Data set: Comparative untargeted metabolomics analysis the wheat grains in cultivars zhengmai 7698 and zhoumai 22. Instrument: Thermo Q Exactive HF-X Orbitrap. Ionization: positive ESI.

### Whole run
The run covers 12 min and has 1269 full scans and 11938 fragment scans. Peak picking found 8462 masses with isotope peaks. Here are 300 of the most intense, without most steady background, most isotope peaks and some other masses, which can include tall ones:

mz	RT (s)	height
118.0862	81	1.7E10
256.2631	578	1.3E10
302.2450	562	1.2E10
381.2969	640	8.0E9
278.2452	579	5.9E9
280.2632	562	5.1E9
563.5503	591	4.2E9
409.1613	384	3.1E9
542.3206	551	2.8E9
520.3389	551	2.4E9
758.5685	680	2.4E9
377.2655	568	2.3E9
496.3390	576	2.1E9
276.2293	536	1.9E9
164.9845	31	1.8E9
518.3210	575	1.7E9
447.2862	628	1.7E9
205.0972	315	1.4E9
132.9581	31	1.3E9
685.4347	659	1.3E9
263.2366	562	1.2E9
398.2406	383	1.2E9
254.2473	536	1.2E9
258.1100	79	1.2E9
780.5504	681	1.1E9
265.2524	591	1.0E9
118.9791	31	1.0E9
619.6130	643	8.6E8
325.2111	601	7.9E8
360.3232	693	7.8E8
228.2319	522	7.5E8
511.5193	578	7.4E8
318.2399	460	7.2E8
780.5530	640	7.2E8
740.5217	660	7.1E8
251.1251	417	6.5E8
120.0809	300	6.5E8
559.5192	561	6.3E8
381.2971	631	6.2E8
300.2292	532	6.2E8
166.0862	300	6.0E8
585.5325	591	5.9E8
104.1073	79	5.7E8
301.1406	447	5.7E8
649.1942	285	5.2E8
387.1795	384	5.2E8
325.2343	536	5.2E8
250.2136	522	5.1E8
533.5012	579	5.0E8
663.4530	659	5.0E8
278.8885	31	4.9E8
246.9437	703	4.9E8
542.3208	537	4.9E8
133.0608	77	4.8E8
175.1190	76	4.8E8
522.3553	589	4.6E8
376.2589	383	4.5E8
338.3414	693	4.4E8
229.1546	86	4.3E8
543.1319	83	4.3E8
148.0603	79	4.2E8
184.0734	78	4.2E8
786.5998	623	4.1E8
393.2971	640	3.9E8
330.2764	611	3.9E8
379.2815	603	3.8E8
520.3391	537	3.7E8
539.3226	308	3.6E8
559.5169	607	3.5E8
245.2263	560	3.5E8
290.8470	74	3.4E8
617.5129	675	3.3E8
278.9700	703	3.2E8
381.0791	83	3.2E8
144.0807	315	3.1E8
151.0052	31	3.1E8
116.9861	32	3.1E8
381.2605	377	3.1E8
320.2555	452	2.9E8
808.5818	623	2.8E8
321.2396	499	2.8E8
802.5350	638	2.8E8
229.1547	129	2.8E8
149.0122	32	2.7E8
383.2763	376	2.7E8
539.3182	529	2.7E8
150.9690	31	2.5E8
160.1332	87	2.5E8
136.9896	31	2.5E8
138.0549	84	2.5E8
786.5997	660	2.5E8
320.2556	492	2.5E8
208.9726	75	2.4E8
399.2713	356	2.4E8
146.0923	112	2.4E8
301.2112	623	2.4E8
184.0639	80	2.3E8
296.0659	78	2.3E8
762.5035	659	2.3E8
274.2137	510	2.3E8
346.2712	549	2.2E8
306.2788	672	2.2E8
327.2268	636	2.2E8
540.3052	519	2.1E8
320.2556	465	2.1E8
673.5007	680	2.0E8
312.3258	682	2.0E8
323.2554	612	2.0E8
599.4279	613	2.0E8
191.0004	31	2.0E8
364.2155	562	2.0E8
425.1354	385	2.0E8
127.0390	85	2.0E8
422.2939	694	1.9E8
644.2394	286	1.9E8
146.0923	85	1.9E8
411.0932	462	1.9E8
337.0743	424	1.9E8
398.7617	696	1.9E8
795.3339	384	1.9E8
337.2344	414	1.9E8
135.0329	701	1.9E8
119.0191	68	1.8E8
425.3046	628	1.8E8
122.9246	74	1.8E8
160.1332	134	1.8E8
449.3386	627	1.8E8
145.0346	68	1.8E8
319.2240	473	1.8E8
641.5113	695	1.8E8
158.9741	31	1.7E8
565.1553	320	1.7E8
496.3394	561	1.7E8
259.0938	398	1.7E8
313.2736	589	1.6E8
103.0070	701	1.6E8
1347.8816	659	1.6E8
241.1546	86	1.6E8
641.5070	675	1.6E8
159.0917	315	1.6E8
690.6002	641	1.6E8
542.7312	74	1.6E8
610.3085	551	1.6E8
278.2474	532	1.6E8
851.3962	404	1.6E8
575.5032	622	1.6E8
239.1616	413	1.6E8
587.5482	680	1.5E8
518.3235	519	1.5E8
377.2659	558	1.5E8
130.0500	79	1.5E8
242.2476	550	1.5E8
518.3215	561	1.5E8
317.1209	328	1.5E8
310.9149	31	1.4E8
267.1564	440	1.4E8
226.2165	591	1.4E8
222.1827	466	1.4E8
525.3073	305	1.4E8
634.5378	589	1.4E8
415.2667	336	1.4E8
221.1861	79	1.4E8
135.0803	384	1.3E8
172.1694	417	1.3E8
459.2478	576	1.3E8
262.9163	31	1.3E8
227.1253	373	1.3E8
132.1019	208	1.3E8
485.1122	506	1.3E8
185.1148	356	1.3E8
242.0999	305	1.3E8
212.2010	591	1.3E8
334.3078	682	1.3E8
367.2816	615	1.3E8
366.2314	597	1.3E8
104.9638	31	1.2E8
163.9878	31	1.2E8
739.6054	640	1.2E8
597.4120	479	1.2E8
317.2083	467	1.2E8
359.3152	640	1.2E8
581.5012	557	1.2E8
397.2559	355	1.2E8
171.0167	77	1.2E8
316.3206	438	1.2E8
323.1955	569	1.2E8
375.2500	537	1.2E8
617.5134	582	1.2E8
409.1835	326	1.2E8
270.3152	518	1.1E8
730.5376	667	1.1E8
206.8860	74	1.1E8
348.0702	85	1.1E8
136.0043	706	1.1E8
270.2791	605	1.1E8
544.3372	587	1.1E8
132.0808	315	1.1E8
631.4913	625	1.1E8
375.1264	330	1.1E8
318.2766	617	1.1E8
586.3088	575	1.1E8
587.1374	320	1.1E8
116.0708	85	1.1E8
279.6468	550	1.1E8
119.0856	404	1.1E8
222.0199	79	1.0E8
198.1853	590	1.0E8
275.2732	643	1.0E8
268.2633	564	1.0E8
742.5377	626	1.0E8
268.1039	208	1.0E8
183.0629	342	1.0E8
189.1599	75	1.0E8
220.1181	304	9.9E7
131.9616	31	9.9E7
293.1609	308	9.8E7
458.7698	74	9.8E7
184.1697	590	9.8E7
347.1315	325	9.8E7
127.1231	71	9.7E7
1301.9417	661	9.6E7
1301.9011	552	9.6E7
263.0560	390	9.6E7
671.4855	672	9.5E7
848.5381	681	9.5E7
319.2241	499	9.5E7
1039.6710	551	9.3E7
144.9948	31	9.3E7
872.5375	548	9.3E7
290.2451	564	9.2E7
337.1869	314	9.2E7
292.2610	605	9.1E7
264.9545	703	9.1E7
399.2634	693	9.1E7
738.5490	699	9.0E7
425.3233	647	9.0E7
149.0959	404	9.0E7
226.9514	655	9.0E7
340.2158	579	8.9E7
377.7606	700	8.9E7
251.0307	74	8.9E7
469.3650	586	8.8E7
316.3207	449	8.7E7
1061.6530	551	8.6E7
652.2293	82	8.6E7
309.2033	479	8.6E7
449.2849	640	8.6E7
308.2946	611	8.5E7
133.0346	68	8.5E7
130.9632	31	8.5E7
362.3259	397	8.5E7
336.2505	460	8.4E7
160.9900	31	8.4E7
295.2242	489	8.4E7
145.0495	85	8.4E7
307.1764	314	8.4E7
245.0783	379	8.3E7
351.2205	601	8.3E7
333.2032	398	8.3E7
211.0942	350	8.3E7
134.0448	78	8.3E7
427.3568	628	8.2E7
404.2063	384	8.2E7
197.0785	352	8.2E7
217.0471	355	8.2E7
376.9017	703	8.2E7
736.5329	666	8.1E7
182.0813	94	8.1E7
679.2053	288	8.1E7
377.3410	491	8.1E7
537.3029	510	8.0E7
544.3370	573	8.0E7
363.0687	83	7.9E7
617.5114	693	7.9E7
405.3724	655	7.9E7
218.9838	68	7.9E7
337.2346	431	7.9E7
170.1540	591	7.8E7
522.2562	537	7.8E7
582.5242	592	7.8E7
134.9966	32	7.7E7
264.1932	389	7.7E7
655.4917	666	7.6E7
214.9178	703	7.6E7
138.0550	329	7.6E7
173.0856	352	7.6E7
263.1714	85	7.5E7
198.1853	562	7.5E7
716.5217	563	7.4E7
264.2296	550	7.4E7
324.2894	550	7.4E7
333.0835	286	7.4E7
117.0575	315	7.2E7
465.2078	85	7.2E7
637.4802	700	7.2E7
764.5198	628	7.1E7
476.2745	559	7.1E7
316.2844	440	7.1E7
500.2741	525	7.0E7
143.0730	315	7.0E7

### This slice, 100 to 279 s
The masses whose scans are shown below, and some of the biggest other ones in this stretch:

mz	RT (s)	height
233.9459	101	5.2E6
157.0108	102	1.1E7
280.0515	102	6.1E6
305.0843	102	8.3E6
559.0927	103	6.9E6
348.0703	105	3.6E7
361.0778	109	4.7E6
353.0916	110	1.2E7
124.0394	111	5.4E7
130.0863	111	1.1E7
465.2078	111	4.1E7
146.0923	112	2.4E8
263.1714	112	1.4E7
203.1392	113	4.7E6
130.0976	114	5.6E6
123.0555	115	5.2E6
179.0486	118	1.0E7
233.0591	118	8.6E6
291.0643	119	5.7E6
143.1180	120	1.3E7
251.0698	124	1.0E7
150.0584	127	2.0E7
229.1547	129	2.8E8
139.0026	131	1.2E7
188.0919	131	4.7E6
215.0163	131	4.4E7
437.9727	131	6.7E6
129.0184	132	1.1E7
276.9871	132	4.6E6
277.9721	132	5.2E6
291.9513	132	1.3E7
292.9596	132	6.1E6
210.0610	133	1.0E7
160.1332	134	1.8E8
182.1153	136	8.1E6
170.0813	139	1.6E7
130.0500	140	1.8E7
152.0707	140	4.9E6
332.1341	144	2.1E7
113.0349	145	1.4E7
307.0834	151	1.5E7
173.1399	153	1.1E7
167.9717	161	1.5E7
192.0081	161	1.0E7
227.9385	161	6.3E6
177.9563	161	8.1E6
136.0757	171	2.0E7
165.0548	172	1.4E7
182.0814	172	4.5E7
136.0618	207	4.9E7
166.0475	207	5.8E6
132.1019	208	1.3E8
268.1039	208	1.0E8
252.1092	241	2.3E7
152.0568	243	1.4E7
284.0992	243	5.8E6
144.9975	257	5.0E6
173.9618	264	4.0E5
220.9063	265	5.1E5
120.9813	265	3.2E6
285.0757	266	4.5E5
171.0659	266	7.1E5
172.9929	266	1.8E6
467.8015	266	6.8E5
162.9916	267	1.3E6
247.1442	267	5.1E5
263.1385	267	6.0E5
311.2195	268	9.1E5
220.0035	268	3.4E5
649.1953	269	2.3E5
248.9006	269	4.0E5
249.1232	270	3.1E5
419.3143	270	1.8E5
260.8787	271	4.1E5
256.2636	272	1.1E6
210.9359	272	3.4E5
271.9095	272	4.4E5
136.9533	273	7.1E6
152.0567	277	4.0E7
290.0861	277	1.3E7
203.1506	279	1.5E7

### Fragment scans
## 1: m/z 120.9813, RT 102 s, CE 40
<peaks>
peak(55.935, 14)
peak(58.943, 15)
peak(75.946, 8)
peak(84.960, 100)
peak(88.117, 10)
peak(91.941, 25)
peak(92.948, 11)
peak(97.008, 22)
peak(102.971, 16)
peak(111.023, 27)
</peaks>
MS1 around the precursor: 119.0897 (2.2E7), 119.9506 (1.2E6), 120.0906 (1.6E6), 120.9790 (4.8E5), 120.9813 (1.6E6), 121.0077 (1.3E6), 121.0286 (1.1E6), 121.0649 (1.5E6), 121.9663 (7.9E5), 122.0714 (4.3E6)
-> Reads as inorganic or metal-containing ion. The spectrum may be mixed.

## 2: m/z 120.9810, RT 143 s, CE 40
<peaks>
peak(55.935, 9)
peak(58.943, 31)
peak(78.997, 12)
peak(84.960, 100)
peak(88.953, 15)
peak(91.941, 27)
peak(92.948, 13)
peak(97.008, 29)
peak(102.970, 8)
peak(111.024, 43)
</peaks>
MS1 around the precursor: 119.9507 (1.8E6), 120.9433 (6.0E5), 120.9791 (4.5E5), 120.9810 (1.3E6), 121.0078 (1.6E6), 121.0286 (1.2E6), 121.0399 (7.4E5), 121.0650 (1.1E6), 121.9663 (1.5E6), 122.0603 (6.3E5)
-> Reads as inorganic or metal-containing ion. The spectrum may be mixed.

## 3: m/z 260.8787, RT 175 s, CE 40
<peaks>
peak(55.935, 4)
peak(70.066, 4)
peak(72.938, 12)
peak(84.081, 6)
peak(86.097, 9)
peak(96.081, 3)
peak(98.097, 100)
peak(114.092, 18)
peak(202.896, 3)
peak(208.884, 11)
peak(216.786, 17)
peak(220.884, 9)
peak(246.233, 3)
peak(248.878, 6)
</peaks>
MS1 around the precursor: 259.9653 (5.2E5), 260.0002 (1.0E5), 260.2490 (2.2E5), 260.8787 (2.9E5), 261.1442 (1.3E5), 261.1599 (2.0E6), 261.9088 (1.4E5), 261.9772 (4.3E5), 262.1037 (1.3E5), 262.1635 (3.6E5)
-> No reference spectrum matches. No formula scored well. The spectrum may be mixed.

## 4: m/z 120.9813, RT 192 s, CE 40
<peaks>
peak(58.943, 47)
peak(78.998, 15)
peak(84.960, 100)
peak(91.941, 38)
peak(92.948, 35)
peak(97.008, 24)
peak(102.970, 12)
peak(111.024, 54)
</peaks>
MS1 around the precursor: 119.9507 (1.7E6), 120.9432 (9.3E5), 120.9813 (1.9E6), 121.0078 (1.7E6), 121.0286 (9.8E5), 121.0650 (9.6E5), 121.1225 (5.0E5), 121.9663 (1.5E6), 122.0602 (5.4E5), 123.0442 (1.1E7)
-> Reads as inorganic or metal-containing ion. The spectrum may be mixed.

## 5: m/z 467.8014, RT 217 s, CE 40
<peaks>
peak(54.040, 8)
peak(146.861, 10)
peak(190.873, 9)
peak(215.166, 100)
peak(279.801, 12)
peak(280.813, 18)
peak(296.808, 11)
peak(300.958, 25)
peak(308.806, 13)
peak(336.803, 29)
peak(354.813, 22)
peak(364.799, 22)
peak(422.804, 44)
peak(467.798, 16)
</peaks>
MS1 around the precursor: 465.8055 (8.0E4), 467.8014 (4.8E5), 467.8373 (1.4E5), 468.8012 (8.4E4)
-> Reads as inorganic or metal-containing ion.

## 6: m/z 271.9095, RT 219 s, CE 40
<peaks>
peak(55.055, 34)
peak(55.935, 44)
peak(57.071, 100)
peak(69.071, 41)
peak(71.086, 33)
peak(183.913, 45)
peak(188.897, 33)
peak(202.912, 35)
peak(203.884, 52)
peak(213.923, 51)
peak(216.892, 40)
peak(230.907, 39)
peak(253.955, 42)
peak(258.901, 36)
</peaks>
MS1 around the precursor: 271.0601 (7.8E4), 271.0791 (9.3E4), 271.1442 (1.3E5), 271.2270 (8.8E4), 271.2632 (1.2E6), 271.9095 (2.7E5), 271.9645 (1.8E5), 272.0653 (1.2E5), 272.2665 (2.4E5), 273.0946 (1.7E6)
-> Reads as inorganic or metal-containing ion. The spectrum may be mixed.

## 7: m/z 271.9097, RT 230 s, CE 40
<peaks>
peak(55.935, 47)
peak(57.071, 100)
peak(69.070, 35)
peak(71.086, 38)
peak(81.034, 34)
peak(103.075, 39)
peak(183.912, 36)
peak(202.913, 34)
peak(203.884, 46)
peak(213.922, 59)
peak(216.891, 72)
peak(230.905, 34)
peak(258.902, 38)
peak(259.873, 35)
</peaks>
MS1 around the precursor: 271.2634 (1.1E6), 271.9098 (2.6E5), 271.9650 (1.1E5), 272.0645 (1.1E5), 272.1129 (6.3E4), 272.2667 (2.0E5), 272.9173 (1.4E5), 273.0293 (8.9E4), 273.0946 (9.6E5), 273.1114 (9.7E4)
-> Reads as inorganic or metal-containing ion. The spectrum may be mixed.

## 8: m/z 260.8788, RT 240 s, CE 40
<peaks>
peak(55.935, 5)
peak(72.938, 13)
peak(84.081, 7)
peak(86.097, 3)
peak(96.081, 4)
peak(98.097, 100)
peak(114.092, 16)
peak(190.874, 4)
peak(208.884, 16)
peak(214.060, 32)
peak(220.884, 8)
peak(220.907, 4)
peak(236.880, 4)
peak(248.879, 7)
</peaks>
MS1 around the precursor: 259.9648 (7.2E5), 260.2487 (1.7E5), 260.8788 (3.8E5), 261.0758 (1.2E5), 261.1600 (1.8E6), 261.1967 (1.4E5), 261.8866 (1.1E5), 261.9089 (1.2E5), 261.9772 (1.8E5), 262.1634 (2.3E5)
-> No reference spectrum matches. No formula scored well. The spectrum may be mixed.

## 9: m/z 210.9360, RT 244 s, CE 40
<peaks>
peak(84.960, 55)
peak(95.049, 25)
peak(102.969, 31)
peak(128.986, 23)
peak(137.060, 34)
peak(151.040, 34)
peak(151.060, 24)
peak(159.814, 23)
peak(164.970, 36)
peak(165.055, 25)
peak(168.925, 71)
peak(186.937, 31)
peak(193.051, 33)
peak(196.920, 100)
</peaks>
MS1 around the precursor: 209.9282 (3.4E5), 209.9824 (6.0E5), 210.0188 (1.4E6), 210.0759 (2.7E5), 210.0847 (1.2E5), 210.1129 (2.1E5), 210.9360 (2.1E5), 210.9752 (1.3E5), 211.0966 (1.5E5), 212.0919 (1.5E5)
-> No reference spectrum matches. No formula scored well. Neutral losses: C2H2O to 168.925. The spectrum may be mixed.

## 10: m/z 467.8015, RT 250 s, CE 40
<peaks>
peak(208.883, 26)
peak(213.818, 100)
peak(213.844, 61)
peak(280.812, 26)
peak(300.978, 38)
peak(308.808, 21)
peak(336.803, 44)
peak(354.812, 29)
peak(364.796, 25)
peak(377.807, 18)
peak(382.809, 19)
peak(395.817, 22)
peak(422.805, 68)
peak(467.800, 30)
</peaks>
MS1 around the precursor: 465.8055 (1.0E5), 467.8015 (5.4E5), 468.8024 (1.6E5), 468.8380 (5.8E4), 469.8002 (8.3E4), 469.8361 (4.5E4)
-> Reads as inorganic or metal-containing ion.

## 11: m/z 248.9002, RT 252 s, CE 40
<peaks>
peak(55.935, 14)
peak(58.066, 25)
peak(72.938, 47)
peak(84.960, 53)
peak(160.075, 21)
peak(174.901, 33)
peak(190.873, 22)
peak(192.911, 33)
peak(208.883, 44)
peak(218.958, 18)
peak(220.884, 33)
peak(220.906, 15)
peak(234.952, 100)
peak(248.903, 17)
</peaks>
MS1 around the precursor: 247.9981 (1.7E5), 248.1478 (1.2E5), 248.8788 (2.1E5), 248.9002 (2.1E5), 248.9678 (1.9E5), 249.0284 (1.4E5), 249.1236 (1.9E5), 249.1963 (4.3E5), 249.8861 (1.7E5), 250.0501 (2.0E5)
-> Reads as inorganic or metal-containing ion. The spectrum may be mixed.

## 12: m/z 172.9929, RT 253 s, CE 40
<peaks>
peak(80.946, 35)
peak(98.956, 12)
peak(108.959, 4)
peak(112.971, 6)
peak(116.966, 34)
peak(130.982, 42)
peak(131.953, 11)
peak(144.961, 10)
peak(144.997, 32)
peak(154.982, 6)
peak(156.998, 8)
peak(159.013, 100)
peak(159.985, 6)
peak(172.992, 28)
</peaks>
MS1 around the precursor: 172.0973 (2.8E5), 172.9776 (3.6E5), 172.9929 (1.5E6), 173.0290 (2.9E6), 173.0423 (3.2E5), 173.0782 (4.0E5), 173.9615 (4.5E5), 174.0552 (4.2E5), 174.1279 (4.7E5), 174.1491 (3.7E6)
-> Reads as inorganic or metal-containing ion. The spectrum may be mixed.

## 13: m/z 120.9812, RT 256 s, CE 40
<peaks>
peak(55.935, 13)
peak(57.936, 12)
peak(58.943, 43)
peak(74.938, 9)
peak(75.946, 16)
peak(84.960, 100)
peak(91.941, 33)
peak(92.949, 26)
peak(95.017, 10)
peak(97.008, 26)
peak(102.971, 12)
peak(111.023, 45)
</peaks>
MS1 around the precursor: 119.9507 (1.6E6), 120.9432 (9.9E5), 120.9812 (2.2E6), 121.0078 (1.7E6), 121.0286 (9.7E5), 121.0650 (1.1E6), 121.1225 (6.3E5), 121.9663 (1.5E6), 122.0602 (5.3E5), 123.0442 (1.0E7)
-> Reads as inorganic or metal-containing ion. The spectrum may be mixed.

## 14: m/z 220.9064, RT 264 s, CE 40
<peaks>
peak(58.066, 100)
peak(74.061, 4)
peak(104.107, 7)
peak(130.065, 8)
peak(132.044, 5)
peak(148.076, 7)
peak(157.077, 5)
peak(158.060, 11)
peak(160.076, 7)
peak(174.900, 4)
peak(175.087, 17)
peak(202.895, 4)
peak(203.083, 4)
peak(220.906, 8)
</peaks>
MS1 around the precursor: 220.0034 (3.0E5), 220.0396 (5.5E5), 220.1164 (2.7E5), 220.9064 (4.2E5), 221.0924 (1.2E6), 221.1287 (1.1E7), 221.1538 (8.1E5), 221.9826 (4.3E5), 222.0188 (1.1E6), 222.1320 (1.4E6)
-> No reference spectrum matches. No formula scored well. The spectrum may be mixed.

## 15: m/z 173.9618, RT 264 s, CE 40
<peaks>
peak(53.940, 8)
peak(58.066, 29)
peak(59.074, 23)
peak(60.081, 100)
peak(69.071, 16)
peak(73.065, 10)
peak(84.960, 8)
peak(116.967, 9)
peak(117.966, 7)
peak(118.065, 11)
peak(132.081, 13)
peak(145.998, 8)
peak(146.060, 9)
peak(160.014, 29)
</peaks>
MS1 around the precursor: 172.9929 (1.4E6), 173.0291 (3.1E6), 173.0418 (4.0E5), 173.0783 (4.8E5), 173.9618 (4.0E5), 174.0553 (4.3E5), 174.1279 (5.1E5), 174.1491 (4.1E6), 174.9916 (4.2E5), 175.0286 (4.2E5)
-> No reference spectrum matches. No formula scored well. The spectrum may be mixed.

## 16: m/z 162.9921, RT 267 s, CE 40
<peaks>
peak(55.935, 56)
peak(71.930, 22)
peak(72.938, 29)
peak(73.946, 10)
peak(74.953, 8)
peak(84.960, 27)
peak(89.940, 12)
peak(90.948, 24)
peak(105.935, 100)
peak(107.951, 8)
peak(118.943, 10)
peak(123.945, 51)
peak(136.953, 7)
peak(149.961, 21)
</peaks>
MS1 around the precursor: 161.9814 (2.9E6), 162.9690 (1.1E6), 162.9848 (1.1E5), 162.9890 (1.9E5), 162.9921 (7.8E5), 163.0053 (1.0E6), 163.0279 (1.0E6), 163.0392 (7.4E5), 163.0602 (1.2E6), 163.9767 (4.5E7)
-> Reads as inorganic or metal-containing ion. The spectrum may be mixed.

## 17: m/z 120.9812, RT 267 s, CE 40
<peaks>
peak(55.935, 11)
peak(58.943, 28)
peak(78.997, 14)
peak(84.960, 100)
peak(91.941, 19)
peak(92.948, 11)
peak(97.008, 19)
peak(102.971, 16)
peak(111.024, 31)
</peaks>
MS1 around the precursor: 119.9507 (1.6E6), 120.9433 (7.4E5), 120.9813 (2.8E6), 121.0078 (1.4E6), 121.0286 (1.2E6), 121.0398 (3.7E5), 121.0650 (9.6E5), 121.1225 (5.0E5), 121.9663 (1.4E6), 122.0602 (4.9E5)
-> Reads as inorganic or metal-containing ion. The spectrum may be mixed.

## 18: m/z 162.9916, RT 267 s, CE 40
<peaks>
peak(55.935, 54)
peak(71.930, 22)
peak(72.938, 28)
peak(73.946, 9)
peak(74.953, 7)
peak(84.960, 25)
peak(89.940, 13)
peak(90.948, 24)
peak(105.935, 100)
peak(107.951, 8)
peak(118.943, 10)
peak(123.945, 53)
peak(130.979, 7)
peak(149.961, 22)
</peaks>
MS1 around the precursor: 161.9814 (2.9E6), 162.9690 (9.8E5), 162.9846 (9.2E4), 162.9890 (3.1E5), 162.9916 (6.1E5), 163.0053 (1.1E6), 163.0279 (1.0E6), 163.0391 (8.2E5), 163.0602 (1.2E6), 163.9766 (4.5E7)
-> Reads as inorganic or metal-containing ion. The spectrum may be mixed.

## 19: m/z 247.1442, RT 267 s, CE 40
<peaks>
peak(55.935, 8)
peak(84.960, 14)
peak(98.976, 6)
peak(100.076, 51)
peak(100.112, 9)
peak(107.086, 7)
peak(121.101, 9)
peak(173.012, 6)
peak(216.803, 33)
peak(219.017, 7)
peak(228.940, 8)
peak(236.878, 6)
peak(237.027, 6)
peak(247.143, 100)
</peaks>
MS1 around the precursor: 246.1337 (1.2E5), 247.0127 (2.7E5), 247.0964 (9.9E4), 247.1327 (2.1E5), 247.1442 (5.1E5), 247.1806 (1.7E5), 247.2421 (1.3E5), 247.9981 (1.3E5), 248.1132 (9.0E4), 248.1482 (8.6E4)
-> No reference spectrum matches. No formula scored well. Small ions: 121.101 C9H13+, 107.086 C8H11+, 100.112 C6H14N+, 100.076 C5H10NO+. The spectrum may be mixed.

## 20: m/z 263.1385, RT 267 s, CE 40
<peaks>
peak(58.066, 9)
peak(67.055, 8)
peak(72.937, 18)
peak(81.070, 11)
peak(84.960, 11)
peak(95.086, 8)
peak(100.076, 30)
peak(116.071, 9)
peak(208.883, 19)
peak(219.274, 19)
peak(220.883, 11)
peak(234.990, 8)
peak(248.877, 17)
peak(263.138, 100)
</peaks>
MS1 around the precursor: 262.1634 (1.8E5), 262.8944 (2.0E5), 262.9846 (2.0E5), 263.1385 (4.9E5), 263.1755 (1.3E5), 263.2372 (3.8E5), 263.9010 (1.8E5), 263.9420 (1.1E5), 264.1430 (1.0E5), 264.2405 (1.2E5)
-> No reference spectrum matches. No formula scored well. Small ions: 116.071 C5H10NO2+, 100.076 C5H10NO+, 95.086 C7H11+, 81.070 C6H9+, 67.055 C5H7+, 58.066 C3H8N+. The spectrum may be mixed.

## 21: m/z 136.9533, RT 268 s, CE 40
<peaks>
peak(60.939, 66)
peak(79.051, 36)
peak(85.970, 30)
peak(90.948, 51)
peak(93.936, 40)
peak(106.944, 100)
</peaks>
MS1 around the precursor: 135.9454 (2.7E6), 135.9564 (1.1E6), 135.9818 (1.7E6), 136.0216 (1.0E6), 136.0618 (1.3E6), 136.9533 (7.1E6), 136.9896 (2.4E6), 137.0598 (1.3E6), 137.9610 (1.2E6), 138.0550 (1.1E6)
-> Reads as inorganic or metal-containing ion.

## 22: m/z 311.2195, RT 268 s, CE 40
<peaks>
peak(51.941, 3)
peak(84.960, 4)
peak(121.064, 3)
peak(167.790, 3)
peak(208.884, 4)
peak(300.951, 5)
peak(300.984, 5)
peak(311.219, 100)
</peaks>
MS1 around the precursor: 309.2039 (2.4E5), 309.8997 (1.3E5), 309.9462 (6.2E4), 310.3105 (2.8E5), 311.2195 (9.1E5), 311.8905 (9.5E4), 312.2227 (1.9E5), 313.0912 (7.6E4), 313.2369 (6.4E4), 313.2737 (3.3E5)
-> Ion formula probably C16H32NaO4+. Another ion of the same compound would help confirm this.

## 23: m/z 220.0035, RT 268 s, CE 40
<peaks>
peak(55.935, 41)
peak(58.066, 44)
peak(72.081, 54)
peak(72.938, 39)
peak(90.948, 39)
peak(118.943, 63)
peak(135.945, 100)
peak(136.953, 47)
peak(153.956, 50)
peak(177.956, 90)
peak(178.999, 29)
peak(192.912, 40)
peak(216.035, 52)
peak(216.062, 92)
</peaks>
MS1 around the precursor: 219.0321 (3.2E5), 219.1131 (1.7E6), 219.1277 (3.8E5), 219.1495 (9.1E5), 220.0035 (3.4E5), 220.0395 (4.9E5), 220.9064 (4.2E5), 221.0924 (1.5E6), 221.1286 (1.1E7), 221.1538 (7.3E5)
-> Reads as inorganic or metal-containing ion. The spectrum may be mixed.

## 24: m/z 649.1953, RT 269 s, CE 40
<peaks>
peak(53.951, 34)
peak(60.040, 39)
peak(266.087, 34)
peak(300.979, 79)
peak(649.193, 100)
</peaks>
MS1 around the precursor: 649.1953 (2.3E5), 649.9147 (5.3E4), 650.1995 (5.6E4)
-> Ion formula C25H38NaO18+; adduct and structure open. A better scan would help confirm this.

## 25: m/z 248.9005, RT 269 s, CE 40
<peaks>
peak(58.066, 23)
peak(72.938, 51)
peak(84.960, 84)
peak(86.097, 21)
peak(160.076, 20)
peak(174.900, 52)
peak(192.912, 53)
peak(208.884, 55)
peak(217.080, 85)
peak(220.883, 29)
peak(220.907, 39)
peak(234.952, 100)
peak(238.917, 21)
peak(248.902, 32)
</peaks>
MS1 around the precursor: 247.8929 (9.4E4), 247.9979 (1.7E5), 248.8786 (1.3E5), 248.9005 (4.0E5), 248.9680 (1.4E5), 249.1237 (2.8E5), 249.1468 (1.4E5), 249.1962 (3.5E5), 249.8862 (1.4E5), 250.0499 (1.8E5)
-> Reads as inorganic or metal-containing ion. The spectrum may be mixed.

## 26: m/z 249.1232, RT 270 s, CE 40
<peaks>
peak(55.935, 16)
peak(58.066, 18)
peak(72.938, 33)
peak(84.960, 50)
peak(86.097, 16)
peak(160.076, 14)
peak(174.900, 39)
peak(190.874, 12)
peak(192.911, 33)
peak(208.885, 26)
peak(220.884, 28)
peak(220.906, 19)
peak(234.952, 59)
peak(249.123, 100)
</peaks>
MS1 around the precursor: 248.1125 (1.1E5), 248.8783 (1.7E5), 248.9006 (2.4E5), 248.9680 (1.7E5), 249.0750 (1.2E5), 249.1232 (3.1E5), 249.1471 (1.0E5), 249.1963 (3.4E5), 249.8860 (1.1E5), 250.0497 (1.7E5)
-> Reads as inorganic or metal-containing ion. The spectrum may be mixed.

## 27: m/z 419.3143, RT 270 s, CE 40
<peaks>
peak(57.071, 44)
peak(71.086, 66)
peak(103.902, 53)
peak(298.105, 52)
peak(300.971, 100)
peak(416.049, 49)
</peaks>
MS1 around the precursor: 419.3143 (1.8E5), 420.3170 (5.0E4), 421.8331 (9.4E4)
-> Ion formula probably C26H43O4+. A better scan would help confirm this. Much of the strong signal is not assigned to this ion.

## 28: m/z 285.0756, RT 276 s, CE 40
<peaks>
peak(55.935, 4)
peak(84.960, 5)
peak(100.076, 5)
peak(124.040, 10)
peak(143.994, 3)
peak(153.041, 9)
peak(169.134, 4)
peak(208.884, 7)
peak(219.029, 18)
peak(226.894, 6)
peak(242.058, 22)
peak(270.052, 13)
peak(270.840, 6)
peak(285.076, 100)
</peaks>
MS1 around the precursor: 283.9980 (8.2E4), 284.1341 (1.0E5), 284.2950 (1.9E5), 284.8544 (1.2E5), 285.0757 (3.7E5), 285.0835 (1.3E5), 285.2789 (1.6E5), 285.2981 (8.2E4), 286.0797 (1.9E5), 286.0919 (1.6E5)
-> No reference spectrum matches. No formula scored well. Small ions: 124.040 C6H6NO2+, 100.076 C5H10NO+. The spectrum may be mixed.

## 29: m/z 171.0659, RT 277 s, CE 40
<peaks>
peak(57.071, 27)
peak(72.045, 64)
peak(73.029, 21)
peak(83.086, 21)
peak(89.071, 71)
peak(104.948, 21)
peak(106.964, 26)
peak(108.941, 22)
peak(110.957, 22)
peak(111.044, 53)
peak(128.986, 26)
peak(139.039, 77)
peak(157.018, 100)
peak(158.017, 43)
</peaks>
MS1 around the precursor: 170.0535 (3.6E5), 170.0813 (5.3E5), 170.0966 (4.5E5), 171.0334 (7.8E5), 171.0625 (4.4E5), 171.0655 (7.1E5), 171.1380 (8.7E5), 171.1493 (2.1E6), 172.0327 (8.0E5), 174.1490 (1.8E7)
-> Ion formula C8H11O4+; adduct and structure open. A better scan would help confirm this. Much of the strong signal is not assigned to this ion. The spectrum may be mixed.

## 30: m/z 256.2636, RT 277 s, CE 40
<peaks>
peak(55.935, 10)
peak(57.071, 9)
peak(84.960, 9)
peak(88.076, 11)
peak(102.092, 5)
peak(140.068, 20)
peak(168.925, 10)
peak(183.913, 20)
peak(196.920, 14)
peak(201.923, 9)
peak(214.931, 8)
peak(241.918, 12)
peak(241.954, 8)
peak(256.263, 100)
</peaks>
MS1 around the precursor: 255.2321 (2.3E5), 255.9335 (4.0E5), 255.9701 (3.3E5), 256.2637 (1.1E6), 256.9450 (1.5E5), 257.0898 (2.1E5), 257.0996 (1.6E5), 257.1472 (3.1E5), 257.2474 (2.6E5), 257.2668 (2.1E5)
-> Likely formula C16H33NO ([M+H]+, ion C16H34NO+).

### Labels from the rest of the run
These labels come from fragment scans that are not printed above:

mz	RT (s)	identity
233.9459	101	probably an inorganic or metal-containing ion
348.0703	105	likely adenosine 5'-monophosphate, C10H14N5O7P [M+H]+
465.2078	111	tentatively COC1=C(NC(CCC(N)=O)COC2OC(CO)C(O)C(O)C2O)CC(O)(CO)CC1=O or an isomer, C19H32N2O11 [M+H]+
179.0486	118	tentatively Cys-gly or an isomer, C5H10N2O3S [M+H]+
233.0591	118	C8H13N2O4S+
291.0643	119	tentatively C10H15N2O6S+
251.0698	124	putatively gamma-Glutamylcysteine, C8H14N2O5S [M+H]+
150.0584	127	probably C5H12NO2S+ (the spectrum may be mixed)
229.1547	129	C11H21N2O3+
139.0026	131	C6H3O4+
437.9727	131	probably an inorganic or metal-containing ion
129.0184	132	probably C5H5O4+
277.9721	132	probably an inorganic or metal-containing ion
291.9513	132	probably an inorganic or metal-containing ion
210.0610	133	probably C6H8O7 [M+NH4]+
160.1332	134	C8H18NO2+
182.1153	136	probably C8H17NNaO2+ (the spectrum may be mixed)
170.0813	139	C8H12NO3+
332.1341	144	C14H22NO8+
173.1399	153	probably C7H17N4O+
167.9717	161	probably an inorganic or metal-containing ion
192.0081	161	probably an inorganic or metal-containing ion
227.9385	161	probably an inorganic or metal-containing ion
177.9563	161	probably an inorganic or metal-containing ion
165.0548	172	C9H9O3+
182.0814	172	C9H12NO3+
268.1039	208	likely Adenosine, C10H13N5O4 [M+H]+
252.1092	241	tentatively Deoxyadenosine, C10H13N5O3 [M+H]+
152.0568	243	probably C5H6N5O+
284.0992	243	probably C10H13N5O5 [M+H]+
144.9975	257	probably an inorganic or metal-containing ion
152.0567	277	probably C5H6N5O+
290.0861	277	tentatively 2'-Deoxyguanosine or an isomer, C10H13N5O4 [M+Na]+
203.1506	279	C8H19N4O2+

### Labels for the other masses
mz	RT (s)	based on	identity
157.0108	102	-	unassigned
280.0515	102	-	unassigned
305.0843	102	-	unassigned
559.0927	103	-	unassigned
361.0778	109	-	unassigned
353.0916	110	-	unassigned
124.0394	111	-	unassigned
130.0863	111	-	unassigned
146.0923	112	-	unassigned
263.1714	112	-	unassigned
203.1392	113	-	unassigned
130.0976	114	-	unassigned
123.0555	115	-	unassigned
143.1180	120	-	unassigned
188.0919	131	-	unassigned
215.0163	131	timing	probably [M+Na]+ of the molecule that gives 210.0610 (C6H8O7)
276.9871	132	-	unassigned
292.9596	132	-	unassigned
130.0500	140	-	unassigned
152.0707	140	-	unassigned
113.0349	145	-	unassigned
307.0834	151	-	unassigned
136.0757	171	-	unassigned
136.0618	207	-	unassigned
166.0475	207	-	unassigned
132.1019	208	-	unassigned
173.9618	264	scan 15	unassigned
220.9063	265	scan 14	unassigned
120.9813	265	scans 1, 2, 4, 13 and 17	probably an inorganic or metal-containing ion
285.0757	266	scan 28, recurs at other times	unassigned (perhaps background, or a peak's tail)
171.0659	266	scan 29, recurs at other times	probably C8H11O4+ (the spectrum may be mixed) (perhaps background, or a peak's tail)
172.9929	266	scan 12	probably an inorganic or metal-containing ion
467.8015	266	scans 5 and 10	probably an inorganic or metal-containing ion
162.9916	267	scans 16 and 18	probably an inorganic or metal-containing ion
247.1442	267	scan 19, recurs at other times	unassigned (perhaps background, or a peak's tail)
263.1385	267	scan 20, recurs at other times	unassigned (perhaps background, or a peak's tail)
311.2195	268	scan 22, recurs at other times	tentatively C16H32NaO4+ (perhaps background, or a peak's tail)
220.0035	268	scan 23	probably an inorganic or metal-containing ion
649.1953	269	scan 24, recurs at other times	probably C25H38NaO18+ (perhaps background, or a peak's tail)
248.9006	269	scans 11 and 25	probably an inorganic or metal-containing ion
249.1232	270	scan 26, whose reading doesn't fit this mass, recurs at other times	unassigned (perhaps background, or a peak's tail)
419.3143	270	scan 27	tentatively C26H43O4+ (the spectrum may be mixed)
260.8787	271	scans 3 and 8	unassigned
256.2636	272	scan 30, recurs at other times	probably C16H33NO [M+H]+ (perhaps background, or a peak's tail)
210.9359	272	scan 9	unassigned
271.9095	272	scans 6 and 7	probably an inorganic or metal-containing ion
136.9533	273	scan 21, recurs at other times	probably an inorganic or metal-containing ion (perhaps background, or a peak's tail)

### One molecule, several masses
- At 133 s, 2 masses probably come from one molecule, C6H8O7: 210.0610 [M+NH4]+ and 215.0163 [M+Na]+.